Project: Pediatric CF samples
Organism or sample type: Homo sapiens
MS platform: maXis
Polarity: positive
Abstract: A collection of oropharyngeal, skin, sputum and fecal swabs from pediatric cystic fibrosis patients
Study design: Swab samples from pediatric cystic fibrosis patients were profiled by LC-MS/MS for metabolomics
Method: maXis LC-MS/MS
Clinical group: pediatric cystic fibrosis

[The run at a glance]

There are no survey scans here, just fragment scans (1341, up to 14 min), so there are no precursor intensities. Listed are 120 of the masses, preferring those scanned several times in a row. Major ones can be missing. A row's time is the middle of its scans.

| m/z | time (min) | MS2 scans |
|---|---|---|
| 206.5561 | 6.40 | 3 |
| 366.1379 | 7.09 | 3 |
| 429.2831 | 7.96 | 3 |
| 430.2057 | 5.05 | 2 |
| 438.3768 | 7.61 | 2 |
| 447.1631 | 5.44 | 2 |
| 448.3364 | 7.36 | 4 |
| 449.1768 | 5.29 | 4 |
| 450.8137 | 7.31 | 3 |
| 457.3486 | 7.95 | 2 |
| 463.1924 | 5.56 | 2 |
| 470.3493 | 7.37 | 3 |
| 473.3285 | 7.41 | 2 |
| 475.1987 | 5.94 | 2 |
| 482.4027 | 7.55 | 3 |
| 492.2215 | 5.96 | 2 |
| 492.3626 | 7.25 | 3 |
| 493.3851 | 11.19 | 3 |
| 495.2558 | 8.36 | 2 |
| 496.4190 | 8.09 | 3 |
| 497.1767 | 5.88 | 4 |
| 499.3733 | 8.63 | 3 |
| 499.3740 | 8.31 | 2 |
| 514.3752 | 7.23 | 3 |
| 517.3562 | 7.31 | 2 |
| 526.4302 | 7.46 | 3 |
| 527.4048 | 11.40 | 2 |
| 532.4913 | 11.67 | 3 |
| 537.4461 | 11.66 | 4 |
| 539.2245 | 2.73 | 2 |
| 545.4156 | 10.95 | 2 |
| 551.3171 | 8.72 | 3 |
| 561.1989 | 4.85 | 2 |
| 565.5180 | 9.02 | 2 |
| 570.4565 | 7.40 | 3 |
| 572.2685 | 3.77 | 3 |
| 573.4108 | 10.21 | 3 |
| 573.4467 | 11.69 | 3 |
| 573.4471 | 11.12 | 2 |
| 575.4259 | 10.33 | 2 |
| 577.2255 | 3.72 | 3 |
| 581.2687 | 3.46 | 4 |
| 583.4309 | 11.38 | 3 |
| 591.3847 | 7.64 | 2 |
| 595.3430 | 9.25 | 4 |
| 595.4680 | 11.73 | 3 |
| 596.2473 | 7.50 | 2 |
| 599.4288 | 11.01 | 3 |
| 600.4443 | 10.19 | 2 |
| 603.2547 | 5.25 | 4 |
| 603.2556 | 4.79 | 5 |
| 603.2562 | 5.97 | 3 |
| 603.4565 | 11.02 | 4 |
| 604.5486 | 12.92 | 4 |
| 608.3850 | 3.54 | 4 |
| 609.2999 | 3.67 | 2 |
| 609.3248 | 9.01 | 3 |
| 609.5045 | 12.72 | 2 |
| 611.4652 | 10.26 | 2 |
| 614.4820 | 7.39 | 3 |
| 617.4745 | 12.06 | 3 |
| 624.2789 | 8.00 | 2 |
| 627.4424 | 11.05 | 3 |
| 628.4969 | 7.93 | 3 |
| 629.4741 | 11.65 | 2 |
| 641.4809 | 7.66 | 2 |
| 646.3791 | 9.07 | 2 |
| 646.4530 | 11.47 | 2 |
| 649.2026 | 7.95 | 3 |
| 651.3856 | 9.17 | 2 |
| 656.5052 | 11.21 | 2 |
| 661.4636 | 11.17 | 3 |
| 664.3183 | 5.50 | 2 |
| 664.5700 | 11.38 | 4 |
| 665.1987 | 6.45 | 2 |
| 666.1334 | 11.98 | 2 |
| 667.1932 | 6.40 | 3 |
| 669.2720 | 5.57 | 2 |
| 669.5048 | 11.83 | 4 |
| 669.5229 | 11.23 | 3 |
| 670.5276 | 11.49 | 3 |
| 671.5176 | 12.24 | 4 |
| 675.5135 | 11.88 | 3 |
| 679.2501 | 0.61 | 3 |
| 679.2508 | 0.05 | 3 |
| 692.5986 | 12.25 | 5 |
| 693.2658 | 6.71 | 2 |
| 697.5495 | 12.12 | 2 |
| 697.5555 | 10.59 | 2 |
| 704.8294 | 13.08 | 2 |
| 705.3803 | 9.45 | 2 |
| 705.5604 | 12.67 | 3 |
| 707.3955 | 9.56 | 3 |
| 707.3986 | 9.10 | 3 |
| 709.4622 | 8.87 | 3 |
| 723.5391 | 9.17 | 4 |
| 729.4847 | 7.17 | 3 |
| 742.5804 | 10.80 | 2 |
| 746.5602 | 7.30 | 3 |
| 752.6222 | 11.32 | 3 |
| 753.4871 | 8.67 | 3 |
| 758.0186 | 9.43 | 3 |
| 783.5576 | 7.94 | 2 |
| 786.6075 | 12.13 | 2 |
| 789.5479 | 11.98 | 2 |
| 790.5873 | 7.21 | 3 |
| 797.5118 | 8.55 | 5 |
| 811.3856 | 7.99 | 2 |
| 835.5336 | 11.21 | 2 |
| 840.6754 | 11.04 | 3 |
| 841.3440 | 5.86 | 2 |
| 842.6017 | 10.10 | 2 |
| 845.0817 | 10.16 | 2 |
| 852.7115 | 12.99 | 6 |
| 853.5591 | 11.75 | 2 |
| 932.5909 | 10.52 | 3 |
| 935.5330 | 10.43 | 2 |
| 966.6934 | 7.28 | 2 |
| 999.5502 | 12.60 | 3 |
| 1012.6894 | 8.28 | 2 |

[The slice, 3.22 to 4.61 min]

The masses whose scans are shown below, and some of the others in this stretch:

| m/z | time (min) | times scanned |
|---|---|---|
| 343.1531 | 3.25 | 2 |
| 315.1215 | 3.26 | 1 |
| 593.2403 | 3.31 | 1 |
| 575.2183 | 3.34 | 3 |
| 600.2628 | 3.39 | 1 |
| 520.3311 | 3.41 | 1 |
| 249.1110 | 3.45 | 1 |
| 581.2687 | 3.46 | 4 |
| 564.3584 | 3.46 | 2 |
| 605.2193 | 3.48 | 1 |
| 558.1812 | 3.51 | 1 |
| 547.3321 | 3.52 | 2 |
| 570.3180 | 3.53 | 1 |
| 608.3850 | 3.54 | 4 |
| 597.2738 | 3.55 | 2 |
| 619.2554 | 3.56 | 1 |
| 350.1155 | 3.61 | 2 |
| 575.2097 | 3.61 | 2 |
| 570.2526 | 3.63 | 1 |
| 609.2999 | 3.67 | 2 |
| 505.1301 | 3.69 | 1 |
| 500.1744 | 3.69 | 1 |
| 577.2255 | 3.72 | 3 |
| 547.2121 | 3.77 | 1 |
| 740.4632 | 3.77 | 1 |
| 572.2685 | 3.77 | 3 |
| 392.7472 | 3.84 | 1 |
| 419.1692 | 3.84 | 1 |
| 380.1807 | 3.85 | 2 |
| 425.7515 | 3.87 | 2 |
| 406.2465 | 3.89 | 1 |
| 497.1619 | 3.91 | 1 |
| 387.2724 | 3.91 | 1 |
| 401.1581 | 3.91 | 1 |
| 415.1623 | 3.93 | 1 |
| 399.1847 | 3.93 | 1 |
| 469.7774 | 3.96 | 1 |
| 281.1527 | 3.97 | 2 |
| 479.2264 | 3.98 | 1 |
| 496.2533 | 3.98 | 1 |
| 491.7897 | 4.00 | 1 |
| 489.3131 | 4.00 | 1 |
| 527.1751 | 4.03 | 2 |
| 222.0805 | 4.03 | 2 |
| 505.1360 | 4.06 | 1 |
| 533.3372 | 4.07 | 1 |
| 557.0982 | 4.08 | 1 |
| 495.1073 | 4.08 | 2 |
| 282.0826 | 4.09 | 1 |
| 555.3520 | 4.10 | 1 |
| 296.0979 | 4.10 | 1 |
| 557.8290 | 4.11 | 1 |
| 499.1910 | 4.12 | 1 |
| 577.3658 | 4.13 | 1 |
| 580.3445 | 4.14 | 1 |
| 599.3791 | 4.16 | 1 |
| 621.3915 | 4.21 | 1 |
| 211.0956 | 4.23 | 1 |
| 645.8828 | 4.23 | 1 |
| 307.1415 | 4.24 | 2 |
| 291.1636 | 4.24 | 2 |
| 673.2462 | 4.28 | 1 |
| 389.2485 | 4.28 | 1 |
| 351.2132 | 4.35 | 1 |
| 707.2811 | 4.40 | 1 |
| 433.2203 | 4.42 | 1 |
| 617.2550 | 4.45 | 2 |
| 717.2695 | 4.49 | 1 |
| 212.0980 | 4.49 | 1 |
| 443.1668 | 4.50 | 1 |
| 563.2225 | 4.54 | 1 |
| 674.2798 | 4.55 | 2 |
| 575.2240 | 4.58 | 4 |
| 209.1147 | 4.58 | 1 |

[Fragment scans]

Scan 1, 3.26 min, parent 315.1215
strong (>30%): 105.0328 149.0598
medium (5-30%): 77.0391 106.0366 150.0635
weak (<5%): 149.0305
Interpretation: Tentatively Diethylene glycol dibenzoate, O=C(OCCOCCOC(=O)c1ccccc1)c1ccccc1 or a related isomer (C18H18O5, [M+H]+). This scan alone may not settle the call. Estimated probability 0.69.
Fragment ions: 77.0391 C6H5+; 105.0328 C7H5O+; 149.0598 C9H9O2+
Chance of each structure for C18H18O5 [M+H]+: Diethylene glycol dibenzoate, O=C(OCCOCCOC(=O)c1ccccc1)c1ccccc1 (39%); 2-[2-(2-benzoyloxyethoxy)ethyl]benzoic acid, O=C(OCCOCCc1ccccc1C(=O)O)c1ccccc1 (6%); not listed (55%)

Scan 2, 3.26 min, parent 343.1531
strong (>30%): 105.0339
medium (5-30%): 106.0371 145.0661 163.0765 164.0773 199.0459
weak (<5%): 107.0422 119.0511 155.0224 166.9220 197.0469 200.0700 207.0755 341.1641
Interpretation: Tentatively Di(propylene glycol) dibenzoate, CC(COCC(C)OC(=O)c1ccccc1)OC(=O)c1ccccc1 or a related isomer (C20H22O5, [M+H]+). Estimated probability 0.58.
Fragment ions: 105.0339 C7H5O+
Chance of each structure for C20H22O5 [M+H]+: Di(propylene glycol) dibenzoate, CC(COCC(C)OC(=O)c1ccccc1)OC(=O)c1ccccc1 (21%); 2-(2-benzoyloxypropoxy)propyl benzoate, CC(COC(=O)c1ccccc1)OCC(C)OC(=O)c1ccccc1 (5%); 3-(2-benzoyloxypropoxy)propyl benzoate, CC(COCCCOC(=O)c1ccccc1)OC(=O)c1ccccc1 (3%); not listed (71%)

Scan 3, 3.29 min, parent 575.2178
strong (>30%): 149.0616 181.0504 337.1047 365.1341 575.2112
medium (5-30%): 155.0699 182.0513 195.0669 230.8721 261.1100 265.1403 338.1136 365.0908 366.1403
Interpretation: Fragments with one fitting formula: 155.0699 C8H11O3+.

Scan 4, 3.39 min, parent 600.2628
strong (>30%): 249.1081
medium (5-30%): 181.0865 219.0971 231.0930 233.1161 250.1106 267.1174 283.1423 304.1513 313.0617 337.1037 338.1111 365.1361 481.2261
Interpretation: The ion is C28H42NO13+. Some main peaks are unassigned, so the spectrum may be mixed.

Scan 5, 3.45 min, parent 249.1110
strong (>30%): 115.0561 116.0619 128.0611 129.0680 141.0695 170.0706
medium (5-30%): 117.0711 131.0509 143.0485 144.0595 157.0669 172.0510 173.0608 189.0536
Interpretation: Tentative composition C14H17O4+. This scan alone may not settle the call. Some main peaks are unassigned, so the spectrum may be mixed.

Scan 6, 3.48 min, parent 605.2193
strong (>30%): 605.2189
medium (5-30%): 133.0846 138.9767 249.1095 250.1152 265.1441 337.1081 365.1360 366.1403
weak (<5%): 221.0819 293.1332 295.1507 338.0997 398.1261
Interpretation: Tentatively Lyoniresinol 9'-glucoside, COc1cc(C2c3c(cc(OC)c(O)c3OC)CC(CO)C2COC2OC(CO)C(O)C(O)C2O)cc(OC)c1O or a related isomer (C28H38O13, [M+Na]+). This scan alone may not settle the call. Estimated probability 0.57.
Fragment ions: 133.0846 C6H13O3+; 249.1095 C12H18NaO4+; 265.1441 C15H21O4+; 295.1507 C14H24NaO5+; 337.1081 C11H22NaO10+; 338.0997 C16H18O8+•; 365.1360 C20H22NaO5+; 605.2189 C28H38NaO13+ (precursor)

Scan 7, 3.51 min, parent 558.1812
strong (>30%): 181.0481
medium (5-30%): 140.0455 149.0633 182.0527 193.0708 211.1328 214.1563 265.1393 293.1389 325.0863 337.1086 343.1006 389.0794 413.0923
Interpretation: Unassigned.

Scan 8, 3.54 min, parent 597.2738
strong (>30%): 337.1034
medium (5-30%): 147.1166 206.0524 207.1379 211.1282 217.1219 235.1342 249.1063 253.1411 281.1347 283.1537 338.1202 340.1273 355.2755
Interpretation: The ion is C26H45O15+. This scan alone may not settle the call. Some main peaks are unassigned, so the spectrum may be mixed.

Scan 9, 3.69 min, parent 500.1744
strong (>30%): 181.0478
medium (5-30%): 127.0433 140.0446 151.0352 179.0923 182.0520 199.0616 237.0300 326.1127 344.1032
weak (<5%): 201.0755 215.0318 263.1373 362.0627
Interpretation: Tentative composition C22H30NO12+. This scan alone may not settle the call.

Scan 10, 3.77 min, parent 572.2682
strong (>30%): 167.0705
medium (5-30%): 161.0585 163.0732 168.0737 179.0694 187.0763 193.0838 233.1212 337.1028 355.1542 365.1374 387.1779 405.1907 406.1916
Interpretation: Tentatively Ssioriside, COc1cc(CC(CO)C(COC2OCC(O)C(O)C2O)Cc2cc(OC)c(O)c(OC)c2)cc(OC)c1O or a related isomer (C27H38O12, [M+NH4]+). This scan alone may not settle the call. Estimated probability 0.51.
Fragment ions: 161.0585 C10H9O2+; 167.0705 C9H11O3+; 179.0694 C10H11O3+; 405.1907 C22H29O7+
Chance of each structure for C27H38O12 [M+NH4]+: Ssioriside, COc1cc(CC(CO)C(COC2OCC(O)C(O)C2O)Cc2cc(OC)c(O)c(OC)c2)cc(OC)c1O (34%); not listed (66%)

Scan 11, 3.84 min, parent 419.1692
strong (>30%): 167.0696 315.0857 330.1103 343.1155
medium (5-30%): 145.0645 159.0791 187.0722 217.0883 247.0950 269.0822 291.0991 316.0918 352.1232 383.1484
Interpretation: [M+H]+ of C22H26O8; best candidate, uncertain: syringaresinol, COc1cc(C2OCC3C(c4cc(OC)c(O)c(OC)c4)OCC23)cc(OC)c1O. Estimated probability 0.58. Class: Furanoid lignans.
Fragment ions: 145.0645 C10H9O+; 159.0791 C11H11O+; 167.0696 C9H11O3+; 247.0950 C14H15O4+; 315.0857 C17H15O6+; 330.1103 C18H18O6+•; 343.1155 C19H19O6+; 383.1484 C22H23O6+
Chance of each structure for C22H26O8 [M+H]+: syringaresinol, COc1cc(C2OCC3C(c4cc(OC)c(O)c(OC)c4)OCC23)cc(OC)c1O (58%); not listed (42%)

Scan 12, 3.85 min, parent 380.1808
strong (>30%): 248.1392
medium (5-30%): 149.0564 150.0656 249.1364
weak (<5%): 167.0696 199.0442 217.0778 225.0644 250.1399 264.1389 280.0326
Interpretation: Likely CCCCCC(=O)Cc1cnc2ccn(C3OC(CO)C(O)C3O)c(=O)n12 (C18H25N3O6, [M+H]+). Estimated probability 0.72.
Fragment ions: 150.0656 C7H8N3O+; 248.1392 C13H18N3O2+ (piece *n1ccc2ncc(CC(=O)CCCCC)n2c1=O)
Chance of each structure for C18H25N3O6 [M+H]+: CCCCCC(=O)Cc1cnc2ccn(C3OC(CO)C(O)C3O)c(=O)n12 (72%); not listed (28%)

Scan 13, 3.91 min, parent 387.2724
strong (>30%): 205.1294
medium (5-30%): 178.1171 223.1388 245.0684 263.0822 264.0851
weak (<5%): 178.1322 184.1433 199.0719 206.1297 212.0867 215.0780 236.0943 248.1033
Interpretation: The ion is C20H36N4NaO2+. This scan alone may not settle the call.

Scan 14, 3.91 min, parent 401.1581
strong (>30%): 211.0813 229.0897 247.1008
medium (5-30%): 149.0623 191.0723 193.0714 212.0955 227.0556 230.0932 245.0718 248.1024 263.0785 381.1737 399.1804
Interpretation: Tentative composition C22H25O7+. This scan alone may not settle the call. Some main peaks are unassigned, so the spectrum may be mixed.

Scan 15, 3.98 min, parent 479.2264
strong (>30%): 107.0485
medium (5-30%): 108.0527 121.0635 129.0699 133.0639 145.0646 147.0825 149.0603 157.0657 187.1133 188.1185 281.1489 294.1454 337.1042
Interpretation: C25H35O9+; most likely C25H34O9 as [M+H]+. No structure assigned. This scan alone may not settle the call. Estimated probability 0.76.
Fragment ions: 107.0485 C7H7O+; 121.0635 C8H9O+; 129.0699 C10H9+; 133.0639 C9H9O+; 145.0646 C10H9O+

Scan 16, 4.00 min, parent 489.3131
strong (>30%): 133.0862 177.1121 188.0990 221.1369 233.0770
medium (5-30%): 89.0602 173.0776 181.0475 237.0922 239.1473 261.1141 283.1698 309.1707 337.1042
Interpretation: Fragments with one fitting formula: 133.0862 C6H13O3+, 89.0602 C4H9O2+. Often a marker: 133.0862 (polyethylene glycol unit), 89.0602 (polyethylene glycol unit); isomers are possible.

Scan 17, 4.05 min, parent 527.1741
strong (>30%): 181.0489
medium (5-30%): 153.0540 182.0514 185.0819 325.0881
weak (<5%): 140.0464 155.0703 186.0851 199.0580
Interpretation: C24H31O13+; most likely C24H30O13 as [M+H]+. No structure assigned. This scan alone may not settle the call. Estimated probability 0.75.
Fragment ions: 153.0540 C8H9O3+; 181.0489 C9H9O4+
Chance of each structure for C24H30O13 [M+H]+: COc1cc(C(=O)OCC2OC(Oc3cc(OC)c(OC)c(OC)c3)C(O)C(O)C2O)cc(OC)c1O (16%); not listed (84%)

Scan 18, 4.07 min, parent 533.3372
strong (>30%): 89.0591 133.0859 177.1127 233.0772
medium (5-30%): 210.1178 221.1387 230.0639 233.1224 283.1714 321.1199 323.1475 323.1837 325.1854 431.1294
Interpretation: Fragments with one fitting formula: 133.0859 C6H13O3+, 89.0591 C4H9O2+. Often a marker: 133.0859 (polyethylene glycol unit), 89.0591 (polyethylene glycol unit); isomers are possible.

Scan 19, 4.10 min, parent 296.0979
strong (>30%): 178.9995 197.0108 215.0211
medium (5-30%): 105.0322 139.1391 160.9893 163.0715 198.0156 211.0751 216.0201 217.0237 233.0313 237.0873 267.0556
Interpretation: Unassigned.

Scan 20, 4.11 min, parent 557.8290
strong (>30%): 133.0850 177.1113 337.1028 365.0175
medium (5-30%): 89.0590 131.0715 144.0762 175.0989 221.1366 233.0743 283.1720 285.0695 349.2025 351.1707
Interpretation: Fragments with one fitting formula: 144.0762 C5H10N3O2+, 89.0590 C4H9O2+.

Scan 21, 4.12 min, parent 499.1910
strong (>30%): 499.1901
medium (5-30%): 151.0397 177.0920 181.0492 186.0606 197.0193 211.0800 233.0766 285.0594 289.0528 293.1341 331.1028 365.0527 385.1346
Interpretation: Tentative composition C25H32NaO9+. This ion alone may not settle the call.

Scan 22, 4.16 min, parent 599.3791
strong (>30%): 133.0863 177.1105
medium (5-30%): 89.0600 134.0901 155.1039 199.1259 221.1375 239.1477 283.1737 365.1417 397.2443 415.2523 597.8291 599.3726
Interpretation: Tentative composition C32H55O10+. This scan alone may not settle the call. Estimated probability 0.78.
Fragment ions: 89.0600 C4H9O2+; 133.0863 C6H13O3+; 221.1375 C10H21O5+; 239.1477 C10H23O6+; 283.1737 C12H27O7+; 365.1417 C15H25O10+; 415.2523 C18H39O10+; 599.3726 C32H55O10+ (precursor)

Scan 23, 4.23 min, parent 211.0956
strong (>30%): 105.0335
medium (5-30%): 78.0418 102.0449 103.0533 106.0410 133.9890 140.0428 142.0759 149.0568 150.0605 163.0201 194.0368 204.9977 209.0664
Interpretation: C11H15O4+; most likely C11H14O4 as [M+H]+. No structure assigned. Estimated probability 0.81.
Fragment ions: 103.0533 C8H7+; 105.0335 C7H5O+; 106.0410 C7H6O+•
Chance of each structure for C11H14O4 [M+H]+: 2-(2-Hydroxyethoxy)ethyl benzoate, O=C(OCCOCCO)c1ccccc1 (35%); not listed (65%)

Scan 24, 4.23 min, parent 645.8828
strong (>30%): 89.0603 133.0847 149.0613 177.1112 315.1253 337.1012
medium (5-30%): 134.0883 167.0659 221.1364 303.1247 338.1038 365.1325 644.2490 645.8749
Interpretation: Fragments with one fitting formula: 89.0603 C4H9O2+. Often a marker: 89.0603 (polyethylene glycol unit); isomers are possible.

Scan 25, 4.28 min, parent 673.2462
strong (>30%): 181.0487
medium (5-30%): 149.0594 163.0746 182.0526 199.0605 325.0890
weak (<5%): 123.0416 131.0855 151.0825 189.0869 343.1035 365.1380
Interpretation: C34H41O14+; most likely C34H40O14 as [M+H]+. No structure assigned. This scan alone may not settle the call. Estimated probability 0.82.
Fragment ions: 149.0594 C9H9O2+; 163.0746 C10H11O2+; 181.0487 C9H9O4+; 199.0605 C9H11O5+

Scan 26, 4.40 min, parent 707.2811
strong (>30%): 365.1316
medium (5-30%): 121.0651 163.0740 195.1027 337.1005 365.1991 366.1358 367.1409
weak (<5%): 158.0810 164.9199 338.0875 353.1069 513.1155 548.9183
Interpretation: Tentative composition C40H44NaO10+. This ion alone may not settle the call. Estimated probability 0.64.
Fragment ions: 121.0651 C8H9O+; 163.0740 C10H11O2+; 365.1316 C29H17+

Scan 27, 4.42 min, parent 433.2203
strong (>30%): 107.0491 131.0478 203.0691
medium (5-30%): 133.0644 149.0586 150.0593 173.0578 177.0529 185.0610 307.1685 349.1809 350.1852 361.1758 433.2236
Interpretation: C24H33O7+; most likely C24H32O7 as [M+H]+. No structure assigned. Estimated probability 0.74.
Fragment ions: 107.0491 C7H7O+; 131.0478 C9H7O+; 133.0644 C9H9O+; 149.0586 C9H9O2+; 203.0691 C12H11O3+; 307.1685 C21H23O2+; 350.1852 C23H26O3+•; 433.2236 C24H33O7+ (precursor)
Chance of each structure for C24H32O7 [M+H]+: Oc1ccc(CCCCC(CCc2ccc(O)cc2)OC2OCC(O)C(O)C2O)cc1 (10%); not listed (90%)

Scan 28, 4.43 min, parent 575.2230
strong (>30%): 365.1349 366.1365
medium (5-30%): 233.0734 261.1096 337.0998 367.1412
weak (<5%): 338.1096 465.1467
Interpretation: C31H36NaO9+; most likely C31H36O9 as [M+Na]+. No structure assigned. This scan alone may not settle the call. Estimated probability 0.74.
Fragment ions: 261.1096 C13H18NaO4+; 365.1349 C20H22NaO5+

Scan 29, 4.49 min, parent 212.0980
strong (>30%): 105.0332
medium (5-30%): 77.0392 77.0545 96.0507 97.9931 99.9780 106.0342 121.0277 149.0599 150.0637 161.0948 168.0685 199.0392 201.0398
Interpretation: [M+H]+ of C11H14O4; best candidate, uncertain: 2-(2-Hydroxyethoxy)ethyl benzoate, O=C(OCCOCCO)c1ccccc1. Estimated probability 0.61. Class: Benzene and substituted derivatives. What was isolated is the M+1 isotope of that ion.

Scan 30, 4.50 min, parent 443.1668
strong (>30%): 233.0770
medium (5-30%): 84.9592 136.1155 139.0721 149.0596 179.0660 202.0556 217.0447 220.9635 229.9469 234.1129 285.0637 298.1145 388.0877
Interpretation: Tentative composition C22H28NaO8+. This scan alone may not settle the call. Estimated probability 0.82.
Fragment ions: 139.0721 C6H12NaO2+; 149.0596 C9H9O2+; 233.0770 C11H14NaO4+

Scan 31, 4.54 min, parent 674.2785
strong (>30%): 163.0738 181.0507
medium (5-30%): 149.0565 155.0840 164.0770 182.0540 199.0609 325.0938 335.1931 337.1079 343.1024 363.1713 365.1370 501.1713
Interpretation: Tentative composition C34H44NO13+. This ion alone may not settle the call. Estimated probability 0.85.
Fragment ions: 181.0507 C12H7NO+•; 337.1079 C23H15NO2+•; 343.1024 C15H19O9+; 365.1370 C22H21O5+

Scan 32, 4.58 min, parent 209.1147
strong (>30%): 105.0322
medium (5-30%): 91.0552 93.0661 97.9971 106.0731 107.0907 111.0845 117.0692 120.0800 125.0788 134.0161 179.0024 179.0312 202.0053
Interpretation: Tentative composition C10H18NaO3+. This scan alone may not settle the call.

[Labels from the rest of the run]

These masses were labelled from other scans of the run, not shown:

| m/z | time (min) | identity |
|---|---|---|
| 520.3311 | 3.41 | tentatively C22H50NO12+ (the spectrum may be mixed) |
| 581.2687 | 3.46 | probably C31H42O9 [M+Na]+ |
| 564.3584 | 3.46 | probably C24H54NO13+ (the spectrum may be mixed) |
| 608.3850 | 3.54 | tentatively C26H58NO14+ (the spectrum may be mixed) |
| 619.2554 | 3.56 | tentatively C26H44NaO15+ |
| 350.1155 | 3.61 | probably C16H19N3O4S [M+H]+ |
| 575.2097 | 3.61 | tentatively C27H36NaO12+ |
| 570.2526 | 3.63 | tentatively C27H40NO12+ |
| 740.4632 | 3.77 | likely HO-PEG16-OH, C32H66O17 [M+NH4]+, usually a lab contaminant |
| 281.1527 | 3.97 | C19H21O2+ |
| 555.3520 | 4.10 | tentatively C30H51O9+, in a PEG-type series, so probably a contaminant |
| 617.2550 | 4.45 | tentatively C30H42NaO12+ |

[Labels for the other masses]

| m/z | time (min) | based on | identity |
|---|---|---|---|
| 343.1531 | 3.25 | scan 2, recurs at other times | tentatively Di(propylene glycol) dibenzoate or an isomer, C20H22O5 [M+H]+, usually a lab contaminant (perhaps background, or a peak's tail) |
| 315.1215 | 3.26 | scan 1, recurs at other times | tentatively Diethylene glycol dibenzoate or an isomer, C18H18O5 [M+H]+, usually a lab contaminant (perhaps background, or a peak's tail) |
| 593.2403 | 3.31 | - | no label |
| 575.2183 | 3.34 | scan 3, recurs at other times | no label (perhaps background, or a peak's tail) |
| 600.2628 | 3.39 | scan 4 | probably C28H42NO13+ (the spectrum may be mixed) |
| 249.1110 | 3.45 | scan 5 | tentatively C14H17O4+ (the spectrum may be mixed) |
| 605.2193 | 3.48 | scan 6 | tentatively Lyoniresinol 9'-glucoside or an isomer, C28H38O13 [M+Na]+ |
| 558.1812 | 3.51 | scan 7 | no label |
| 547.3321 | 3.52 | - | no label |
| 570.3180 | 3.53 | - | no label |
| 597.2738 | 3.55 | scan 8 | probably C26H45O15+ (the spectrum may be mixed) |
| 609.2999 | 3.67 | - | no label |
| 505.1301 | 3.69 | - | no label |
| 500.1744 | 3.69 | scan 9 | tentatively C22H30NO12+ |
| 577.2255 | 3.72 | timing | probably [M+Na]+ of the molecule that gives 572.2685 (tentatively Ssioriside or an isomer) |
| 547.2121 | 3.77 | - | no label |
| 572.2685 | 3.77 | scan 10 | tentatively Ssioriside or an isomer, C27H38O12 [M+NH4]+ |
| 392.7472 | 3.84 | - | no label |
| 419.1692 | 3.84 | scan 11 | tentatively syringaresinol, C22H26O8 [M+H]+ |
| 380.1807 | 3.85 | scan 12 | likely CCCCCC(=O)Cc1cnc2ccn(C3OC(CO)C(O)C3O)c(=O)n12, C18H25N3O6 [M+H]+ |
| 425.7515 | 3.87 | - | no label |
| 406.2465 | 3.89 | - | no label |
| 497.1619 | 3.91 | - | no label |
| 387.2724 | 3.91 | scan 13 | probably C20H36N4NaO2+ |
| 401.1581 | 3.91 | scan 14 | tentatively C22H25O7+ (the spectrum may be mixed) |
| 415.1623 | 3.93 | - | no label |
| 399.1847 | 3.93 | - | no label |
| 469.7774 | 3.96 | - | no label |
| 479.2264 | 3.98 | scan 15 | probably C25H34O9 [M+H]+ |
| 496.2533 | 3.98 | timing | probably [M+NH4]+ of the molecule that gives 479.2264 (C25H34O9) |
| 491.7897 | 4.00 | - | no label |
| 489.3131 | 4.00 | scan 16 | no label |
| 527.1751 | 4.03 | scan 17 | probably C24H30O13 [M+H]+ |
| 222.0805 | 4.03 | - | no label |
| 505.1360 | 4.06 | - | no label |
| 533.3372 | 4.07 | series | likely an ethoxylated polymer, one of a series with steps of C2H4O |
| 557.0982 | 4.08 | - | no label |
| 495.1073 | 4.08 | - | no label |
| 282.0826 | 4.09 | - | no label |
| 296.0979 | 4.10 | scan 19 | no label |
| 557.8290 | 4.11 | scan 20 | no label |
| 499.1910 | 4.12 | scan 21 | tentatively C25H32NaO9+ |
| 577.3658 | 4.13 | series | likely an ethoxylated polymer, one of a series with steps of C2H4O |
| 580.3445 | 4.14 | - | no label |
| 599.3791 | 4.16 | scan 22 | tentatively C32H55O10+, in a PEG-type series, so probably a contaminant |
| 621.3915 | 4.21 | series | likely an ethoxylated polymer, one of a series with steps of C2H4O |
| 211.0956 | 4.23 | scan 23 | probably C11H14O4 [M+H]+ |
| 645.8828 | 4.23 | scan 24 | no label |
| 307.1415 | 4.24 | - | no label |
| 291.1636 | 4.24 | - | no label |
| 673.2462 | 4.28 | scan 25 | probably C34H40O14 [M+H]+ |
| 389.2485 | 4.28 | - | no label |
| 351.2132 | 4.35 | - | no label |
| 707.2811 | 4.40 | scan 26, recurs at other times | tentatively C40H44NaO10+ (perhaps background, or a peak's tail) |
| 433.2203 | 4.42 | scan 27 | probably C24H32O7 [M+H]+ |
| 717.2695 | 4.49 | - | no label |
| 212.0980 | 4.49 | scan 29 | perhaps an isotope peak of C11H15O4+ |
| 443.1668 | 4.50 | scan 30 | tentatively C22H28NaO8+ |
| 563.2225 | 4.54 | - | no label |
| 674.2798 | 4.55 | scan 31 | tentatively C34H44NO13+ |
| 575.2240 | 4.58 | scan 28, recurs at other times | probably C31H36O9 [M+Na]+ (perhaps background, or a peak's tail) |
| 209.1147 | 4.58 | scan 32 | tentatively C10H18NaO3+ |

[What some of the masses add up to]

- At 3.77 min, 2 masses probably come from one molecule, tentatively Ssioriside or an isomer (C27H38O12): 572.2685 [M+NH4]+ and 577.2255 [M+Na]+.
- At 3.98 min, 2 masses probably come from one molecule, C25H34O9: 479.2264 [M+H]+ and 496.2533 [M+NH4]+.